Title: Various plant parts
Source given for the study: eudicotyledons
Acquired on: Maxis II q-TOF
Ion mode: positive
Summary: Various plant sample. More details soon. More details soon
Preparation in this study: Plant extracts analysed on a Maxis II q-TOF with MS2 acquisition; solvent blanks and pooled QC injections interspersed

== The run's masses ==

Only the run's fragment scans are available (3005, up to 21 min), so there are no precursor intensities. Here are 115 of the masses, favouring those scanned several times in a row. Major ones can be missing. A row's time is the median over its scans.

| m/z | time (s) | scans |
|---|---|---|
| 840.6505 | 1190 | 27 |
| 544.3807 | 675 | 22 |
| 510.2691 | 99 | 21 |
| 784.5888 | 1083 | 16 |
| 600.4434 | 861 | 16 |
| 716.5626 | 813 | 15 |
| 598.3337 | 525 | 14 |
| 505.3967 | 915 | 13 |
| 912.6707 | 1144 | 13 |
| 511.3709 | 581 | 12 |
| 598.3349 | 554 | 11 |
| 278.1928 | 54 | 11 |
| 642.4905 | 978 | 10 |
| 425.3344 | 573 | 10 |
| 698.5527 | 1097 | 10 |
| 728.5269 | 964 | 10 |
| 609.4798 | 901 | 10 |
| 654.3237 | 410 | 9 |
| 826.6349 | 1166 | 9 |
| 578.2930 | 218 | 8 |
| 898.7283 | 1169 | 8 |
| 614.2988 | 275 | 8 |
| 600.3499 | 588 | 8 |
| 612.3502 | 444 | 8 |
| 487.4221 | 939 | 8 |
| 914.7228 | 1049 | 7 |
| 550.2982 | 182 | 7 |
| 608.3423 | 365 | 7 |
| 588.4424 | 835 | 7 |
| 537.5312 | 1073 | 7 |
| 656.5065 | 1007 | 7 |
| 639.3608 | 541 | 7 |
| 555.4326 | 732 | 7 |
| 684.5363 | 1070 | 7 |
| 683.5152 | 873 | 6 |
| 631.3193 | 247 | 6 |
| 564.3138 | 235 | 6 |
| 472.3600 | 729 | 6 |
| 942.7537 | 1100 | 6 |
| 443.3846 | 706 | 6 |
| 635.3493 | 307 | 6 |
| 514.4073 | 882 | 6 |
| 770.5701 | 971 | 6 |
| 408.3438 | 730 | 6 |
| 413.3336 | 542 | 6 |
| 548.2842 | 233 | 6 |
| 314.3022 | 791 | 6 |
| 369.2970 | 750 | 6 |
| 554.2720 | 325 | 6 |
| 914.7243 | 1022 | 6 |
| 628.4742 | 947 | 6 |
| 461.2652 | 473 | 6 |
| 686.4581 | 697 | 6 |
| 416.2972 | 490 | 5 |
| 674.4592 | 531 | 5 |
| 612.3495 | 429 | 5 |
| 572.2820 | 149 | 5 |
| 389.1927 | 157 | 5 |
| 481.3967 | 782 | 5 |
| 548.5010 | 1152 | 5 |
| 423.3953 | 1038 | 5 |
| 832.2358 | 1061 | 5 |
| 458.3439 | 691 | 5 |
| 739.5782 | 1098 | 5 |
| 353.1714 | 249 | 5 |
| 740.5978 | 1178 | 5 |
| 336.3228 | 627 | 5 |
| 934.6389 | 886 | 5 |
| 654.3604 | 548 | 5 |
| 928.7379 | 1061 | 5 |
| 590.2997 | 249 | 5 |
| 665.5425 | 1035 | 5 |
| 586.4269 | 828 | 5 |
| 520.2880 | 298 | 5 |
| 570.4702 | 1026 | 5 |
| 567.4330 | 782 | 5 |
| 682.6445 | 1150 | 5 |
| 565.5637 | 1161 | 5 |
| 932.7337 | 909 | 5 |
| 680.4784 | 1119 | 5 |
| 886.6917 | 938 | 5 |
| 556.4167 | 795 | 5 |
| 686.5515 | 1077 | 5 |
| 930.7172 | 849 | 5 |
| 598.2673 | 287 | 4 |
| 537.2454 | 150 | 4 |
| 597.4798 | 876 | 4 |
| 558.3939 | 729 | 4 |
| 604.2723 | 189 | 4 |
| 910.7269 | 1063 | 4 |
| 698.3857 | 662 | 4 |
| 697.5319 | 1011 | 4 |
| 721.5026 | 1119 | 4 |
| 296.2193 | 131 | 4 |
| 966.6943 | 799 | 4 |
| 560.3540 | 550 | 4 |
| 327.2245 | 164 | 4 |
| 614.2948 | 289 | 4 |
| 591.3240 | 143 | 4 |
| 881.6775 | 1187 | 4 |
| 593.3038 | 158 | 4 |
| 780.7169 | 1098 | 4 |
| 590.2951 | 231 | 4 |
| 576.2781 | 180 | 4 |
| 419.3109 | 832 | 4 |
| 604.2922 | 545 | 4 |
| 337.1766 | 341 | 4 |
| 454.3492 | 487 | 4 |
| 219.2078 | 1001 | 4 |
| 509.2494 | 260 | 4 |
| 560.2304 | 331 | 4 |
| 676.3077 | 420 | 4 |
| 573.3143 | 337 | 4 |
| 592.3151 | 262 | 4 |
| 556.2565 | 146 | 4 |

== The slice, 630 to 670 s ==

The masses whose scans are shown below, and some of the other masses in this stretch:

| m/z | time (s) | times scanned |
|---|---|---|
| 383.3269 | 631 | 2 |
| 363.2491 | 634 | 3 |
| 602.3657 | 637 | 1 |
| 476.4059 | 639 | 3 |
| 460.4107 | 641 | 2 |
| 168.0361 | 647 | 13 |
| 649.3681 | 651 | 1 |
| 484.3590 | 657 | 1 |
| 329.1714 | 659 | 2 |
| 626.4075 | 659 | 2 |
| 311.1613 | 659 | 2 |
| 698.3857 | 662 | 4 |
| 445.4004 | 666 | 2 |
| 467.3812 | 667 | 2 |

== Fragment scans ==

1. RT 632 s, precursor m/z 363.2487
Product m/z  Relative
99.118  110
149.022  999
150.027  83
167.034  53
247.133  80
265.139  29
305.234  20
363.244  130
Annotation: Ion C22H35O4+, likely [M+H]+ of C22H34O4; structure open.
Possible structures for C22H34O4 [M+H]+ (probability):
  Diisoheptyl phthalate, CC(C)CCCCOC(=O)c1ccccc1C(=O)OCCCCC(C)C: 24%
  Diheptyl phthalate, CCCCCCCOC(=O)c1ccccc1C(=O)OCCCCCCC: 13%
  bis(4-methylhexyl) benzene-1,2-dicarboxylate, CCC(C)CCCOC(=O)c1ccccc1C(=O)OCCCC(C)CC: 8%
  bis(4,4-dimethylpentyl) benzene-1,2-dicarboxylate, CC(C)(C)CCCOC(=O)c1ccccc1C(=O)OCCCC(C)(C)C: 6%
  bis(2,4-dimethylpentan-3-yl) benzene-1,2-dicarboxylate, CC(C)C(OC(=O)c1ccccc1C(=O)OC(C(C)C)C(C)C)C(C)C: 4%
  something else: 45%

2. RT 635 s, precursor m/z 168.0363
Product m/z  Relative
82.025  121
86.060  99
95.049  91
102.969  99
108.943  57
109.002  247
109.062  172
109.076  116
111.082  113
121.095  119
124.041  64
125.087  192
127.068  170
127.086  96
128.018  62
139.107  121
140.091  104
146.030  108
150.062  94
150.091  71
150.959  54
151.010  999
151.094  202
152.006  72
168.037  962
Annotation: Losses from the precursor: NH3 to 151.010. No confident formula. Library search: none.

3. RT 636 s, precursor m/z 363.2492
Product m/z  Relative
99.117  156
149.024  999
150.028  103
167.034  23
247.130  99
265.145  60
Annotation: Ion C22H35O4+, likely [M+H]+ of C22H34O4; structure open. Likely class: Benzene and substituted derivatives.
Possible structures for C22H34O4 [M+H]+ (probability):
  Diisoheptyl phthalate, CC(C)CCCCOC(=O)c1ccccc1C(=O)OCCCCC(C)C: 24%
  Diheptyl phthalate, CCCCCCCOC(=O)c1ccccc1C(=O)OCCCCCCC: 13%
  bis(4-methylhexyl) benzene-1,2-dicarboxylate, CCC(C)CCCOC(=O)c1ccccc1C(=O)OCCCC(C)CC: 8%
  bis(4,4-dimethylpentyl) benzene-1,2-dicarboxylate, CC(C)(C)CCCOC(=O)c1ccccc1C(=O)OCCCC(C)(C)C: 6%
  bis(2,4-dimethylpentan-3-yl) benzene-1,2-dicarboxylate, CC(C)C(OC(=O)c1ccccc1C(=O)OC(C(C)C)C(C)C)C(C)C: 4%
  something else: 45%

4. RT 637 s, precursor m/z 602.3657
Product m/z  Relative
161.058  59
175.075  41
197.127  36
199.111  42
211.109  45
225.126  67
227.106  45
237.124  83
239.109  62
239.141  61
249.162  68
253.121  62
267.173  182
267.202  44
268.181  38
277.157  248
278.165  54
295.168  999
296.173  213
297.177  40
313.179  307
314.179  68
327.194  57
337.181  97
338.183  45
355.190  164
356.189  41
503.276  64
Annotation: Ion C34H52NO8+, likely [M+NH4]+ of C34H48O8; structure open.

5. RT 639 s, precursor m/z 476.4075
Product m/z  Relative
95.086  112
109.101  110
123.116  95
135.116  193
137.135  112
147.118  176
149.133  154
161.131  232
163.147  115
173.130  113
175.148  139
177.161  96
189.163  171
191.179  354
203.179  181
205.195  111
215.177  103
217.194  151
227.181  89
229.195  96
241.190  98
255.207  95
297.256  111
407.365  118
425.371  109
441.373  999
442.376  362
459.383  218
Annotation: Ion formula C30H54NO3+; adduct and structure open.

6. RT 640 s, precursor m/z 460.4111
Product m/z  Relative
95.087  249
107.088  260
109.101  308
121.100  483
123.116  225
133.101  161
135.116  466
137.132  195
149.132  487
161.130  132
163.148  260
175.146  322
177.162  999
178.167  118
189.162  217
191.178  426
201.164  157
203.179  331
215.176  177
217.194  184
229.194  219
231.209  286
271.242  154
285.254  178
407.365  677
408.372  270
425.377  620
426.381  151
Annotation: Low-mass fragments fit 109.101 C8H13+. Formula candidates: C30H54NO2+, score 0.40. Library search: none.

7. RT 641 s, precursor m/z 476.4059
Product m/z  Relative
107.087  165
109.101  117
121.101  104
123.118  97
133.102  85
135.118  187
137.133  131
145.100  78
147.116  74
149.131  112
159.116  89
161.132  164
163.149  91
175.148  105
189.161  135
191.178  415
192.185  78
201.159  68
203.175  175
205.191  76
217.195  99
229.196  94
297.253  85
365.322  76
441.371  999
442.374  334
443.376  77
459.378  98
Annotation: Ion C30H54NO3+, likely [M+NH4]+ of C30H50O3; structure open.

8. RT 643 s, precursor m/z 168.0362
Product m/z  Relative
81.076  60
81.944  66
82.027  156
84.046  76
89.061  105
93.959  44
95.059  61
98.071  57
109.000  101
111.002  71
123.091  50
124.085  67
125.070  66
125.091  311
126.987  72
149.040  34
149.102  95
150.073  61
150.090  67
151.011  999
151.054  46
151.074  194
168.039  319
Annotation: Losses from the precursor: NH3 to 151.011. Ion formula probably C4H7N3NaO3+.
Possible structures for C4H7N3O3 [M+Na]+ (probability):
  N-(carbamoylcarbamoyl)acetamide, CC(=O)NC(=O)NC(N)=O: 50%
  something else: 50%

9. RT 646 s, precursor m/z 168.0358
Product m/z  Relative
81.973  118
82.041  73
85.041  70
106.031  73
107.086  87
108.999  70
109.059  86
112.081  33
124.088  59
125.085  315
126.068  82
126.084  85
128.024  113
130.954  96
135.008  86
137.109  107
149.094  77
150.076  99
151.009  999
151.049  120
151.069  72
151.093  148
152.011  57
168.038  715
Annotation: Losses from the precursor: NH3 to 151.009. No confident formula. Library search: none.

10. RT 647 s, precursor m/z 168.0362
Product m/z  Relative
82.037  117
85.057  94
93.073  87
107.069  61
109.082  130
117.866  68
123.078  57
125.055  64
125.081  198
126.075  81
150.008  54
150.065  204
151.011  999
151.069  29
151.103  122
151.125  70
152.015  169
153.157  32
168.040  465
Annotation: Losses from the precursor: NH3 to 151.011, C3H2O3 to 82.037. No confident formula. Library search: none.

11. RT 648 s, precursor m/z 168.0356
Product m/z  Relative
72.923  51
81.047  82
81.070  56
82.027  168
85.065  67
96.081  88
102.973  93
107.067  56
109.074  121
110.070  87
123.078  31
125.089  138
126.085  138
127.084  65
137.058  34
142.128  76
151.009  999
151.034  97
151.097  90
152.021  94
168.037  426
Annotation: Losses from the precursor: NH3 to 151.009. No confident formula. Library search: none.

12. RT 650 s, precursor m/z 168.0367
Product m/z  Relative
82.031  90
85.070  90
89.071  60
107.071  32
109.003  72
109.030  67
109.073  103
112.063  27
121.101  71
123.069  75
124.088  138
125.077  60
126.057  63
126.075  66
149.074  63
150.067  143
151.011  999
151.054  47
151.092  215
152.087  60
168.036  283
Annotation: Losses from the precursor: NH3 to 151.011. No confident formula. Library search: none.

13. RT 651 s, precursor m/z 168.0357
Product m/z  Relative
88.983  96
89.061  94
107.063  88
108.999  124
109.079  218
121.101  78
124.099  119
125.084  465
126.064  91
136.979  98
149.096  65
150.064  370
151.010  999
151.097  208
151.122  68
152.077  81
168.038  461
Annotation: Losses from the precursor: NH3 to 151.010. Low-mass fragments fit 89.061 C4H9O2+. No confident formula. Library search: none.

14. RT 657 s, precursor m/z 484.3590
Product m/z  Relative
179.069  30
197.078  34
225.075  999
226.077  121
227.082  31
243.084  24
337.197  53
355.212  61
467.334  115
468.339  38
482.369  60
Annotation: Ion C27H50NO6+, likely [M+NH4]+ of C27H46O6; structure open.

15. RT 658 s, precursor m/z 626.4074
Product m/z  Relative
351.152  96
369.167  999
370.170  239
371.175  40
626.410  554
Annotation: Formula candidates: C30H60NO12+, score 0.08. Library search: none.

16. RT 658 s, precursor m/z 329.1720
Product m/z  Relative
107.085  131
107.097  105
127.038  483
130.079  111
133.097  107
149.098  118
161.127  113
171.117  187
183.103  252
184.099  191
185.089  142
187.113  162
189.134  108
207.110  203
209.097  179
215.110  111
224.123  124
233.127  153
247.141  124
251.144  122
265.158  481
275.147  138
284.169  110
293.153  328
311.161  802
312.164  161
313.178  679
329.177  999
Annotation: Losses from the precursor: H2O to 311.161, 2 H2O to 293.153, CH2O2 + H2O to 265.158. No confident formula. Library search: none.

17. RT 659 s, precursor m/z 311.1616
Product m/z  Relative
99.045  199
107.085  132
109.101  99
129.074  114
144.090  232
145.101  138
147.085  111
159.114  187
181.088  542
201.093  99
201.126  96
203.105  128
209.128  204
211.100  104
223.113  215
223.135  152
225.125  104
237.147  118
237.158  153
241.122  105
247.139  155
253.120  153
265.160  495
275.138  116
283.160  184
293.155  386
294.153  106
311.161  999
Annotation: Losses from the precursor: 2 H2O to 275.138. Ion formula probably C20H23O3+. This scan alone may not settle the call.

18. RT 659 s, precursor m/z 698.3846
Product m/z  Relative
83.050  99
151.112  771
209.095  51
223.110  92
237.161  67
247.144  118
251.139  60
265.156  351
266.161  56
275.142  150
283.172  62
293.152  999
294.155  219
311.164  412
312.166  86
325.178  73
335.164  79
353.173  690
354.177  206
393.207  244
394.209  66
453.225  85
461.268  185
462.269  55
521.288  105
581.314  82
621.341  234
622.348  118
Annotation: No confident formula. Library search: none.

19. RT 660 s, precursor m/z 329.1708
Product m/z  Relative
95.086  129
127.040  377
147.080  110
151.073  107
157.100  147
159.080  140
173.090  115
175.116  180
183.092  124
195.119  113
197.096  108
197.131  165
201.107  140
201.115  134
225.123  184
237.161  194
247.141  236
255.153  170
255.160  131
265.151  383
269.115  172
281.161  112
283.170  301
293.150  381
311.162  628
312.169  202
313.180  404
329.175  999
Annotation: Losses from the precursor: H2O to 311.162, 2 H2O to 293.150, C5H8O4 to 197.131. Low-mass fragments fit 95.086 C7H11+. No confident formula. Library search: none.

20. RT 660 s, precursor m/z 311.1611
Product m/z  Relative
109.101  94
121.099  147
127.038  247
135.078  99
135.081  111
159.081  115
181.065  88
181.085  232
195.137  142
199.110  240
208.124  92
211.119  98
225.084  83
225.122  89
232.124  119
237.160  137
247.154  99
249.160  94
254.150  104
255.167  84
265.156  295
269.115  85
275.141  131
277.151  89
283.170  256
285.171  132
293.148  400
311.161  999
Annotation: Losses from the precursor: H2O to 293.148, 2 H2O to 275.141, CH2O2 to 265.156, C2H2O3 to 237.160. Ion formula probably C20H23O3+. This scan alone may not settle the call.

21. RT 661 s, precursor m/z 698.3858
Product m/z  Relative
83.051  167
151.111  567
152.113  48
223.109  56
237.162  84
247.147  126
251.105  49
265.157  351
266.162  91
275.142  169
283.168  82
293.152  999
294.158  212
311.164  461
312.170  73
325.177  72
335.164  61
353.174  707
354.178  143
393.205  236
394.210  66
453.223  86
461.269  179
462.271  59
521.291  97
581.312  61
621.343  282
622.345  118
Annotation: Formula candidates: C46H52NO5+, score 0.10. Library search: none.

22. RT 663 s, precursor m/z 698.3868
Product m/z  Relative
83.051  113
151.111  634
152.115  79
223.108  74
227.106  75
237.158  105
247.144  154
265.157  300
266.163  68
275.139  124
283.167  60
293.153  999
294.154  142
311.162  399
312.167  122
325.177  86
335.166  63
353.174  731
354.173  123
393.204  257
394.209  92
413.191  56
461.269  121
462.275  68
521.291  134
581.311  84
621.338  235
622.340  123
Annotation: Low-mass fragments fit 83.051 C5H7O+. Formula candidates: C39H56NO10+, score 0.09. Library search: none.

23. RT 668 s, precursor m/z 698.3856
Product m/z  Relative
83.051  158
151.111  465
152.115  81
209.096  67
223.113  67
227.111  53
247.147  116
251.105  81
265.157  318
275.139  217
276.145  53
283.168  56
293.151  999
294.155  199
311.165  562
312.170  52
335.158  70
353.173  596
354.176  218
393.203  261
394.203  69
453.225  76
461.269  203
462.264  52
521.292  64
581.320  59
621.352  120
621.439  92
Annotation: No confident formula. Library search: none.

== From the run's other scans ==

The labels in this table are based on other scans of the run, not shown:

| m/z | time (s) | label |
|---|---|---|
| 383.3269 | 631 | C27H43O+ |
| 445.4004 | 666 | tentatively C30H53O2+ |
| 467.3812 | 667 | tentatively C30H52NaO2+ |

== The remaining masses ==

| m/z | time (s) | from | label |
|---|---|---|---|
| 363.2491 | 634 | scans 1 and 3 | probably C22H34O4 [M+H]+ |
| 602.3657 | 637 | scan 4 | probably C34H48O8 [M+NH4]+ |
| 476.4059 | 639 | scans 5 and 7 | probably C30H50O3 [M+NH4]+ |
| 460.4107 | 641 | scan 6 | no label |
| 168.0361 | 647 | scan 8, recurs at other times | tentatively C4H7N3NaO3+ (perhaps background, or a peak's tail) |
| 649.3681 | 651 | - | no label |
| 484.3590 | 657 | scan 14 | probably C27H46O6 [M+NH4]+ |
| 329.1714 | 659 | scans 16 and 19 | no label |
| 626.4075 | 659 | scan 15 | no label |
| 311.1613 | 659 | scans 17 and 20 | tentatively C20H23O3+ |
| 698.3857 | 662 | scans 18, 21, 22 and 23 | no label |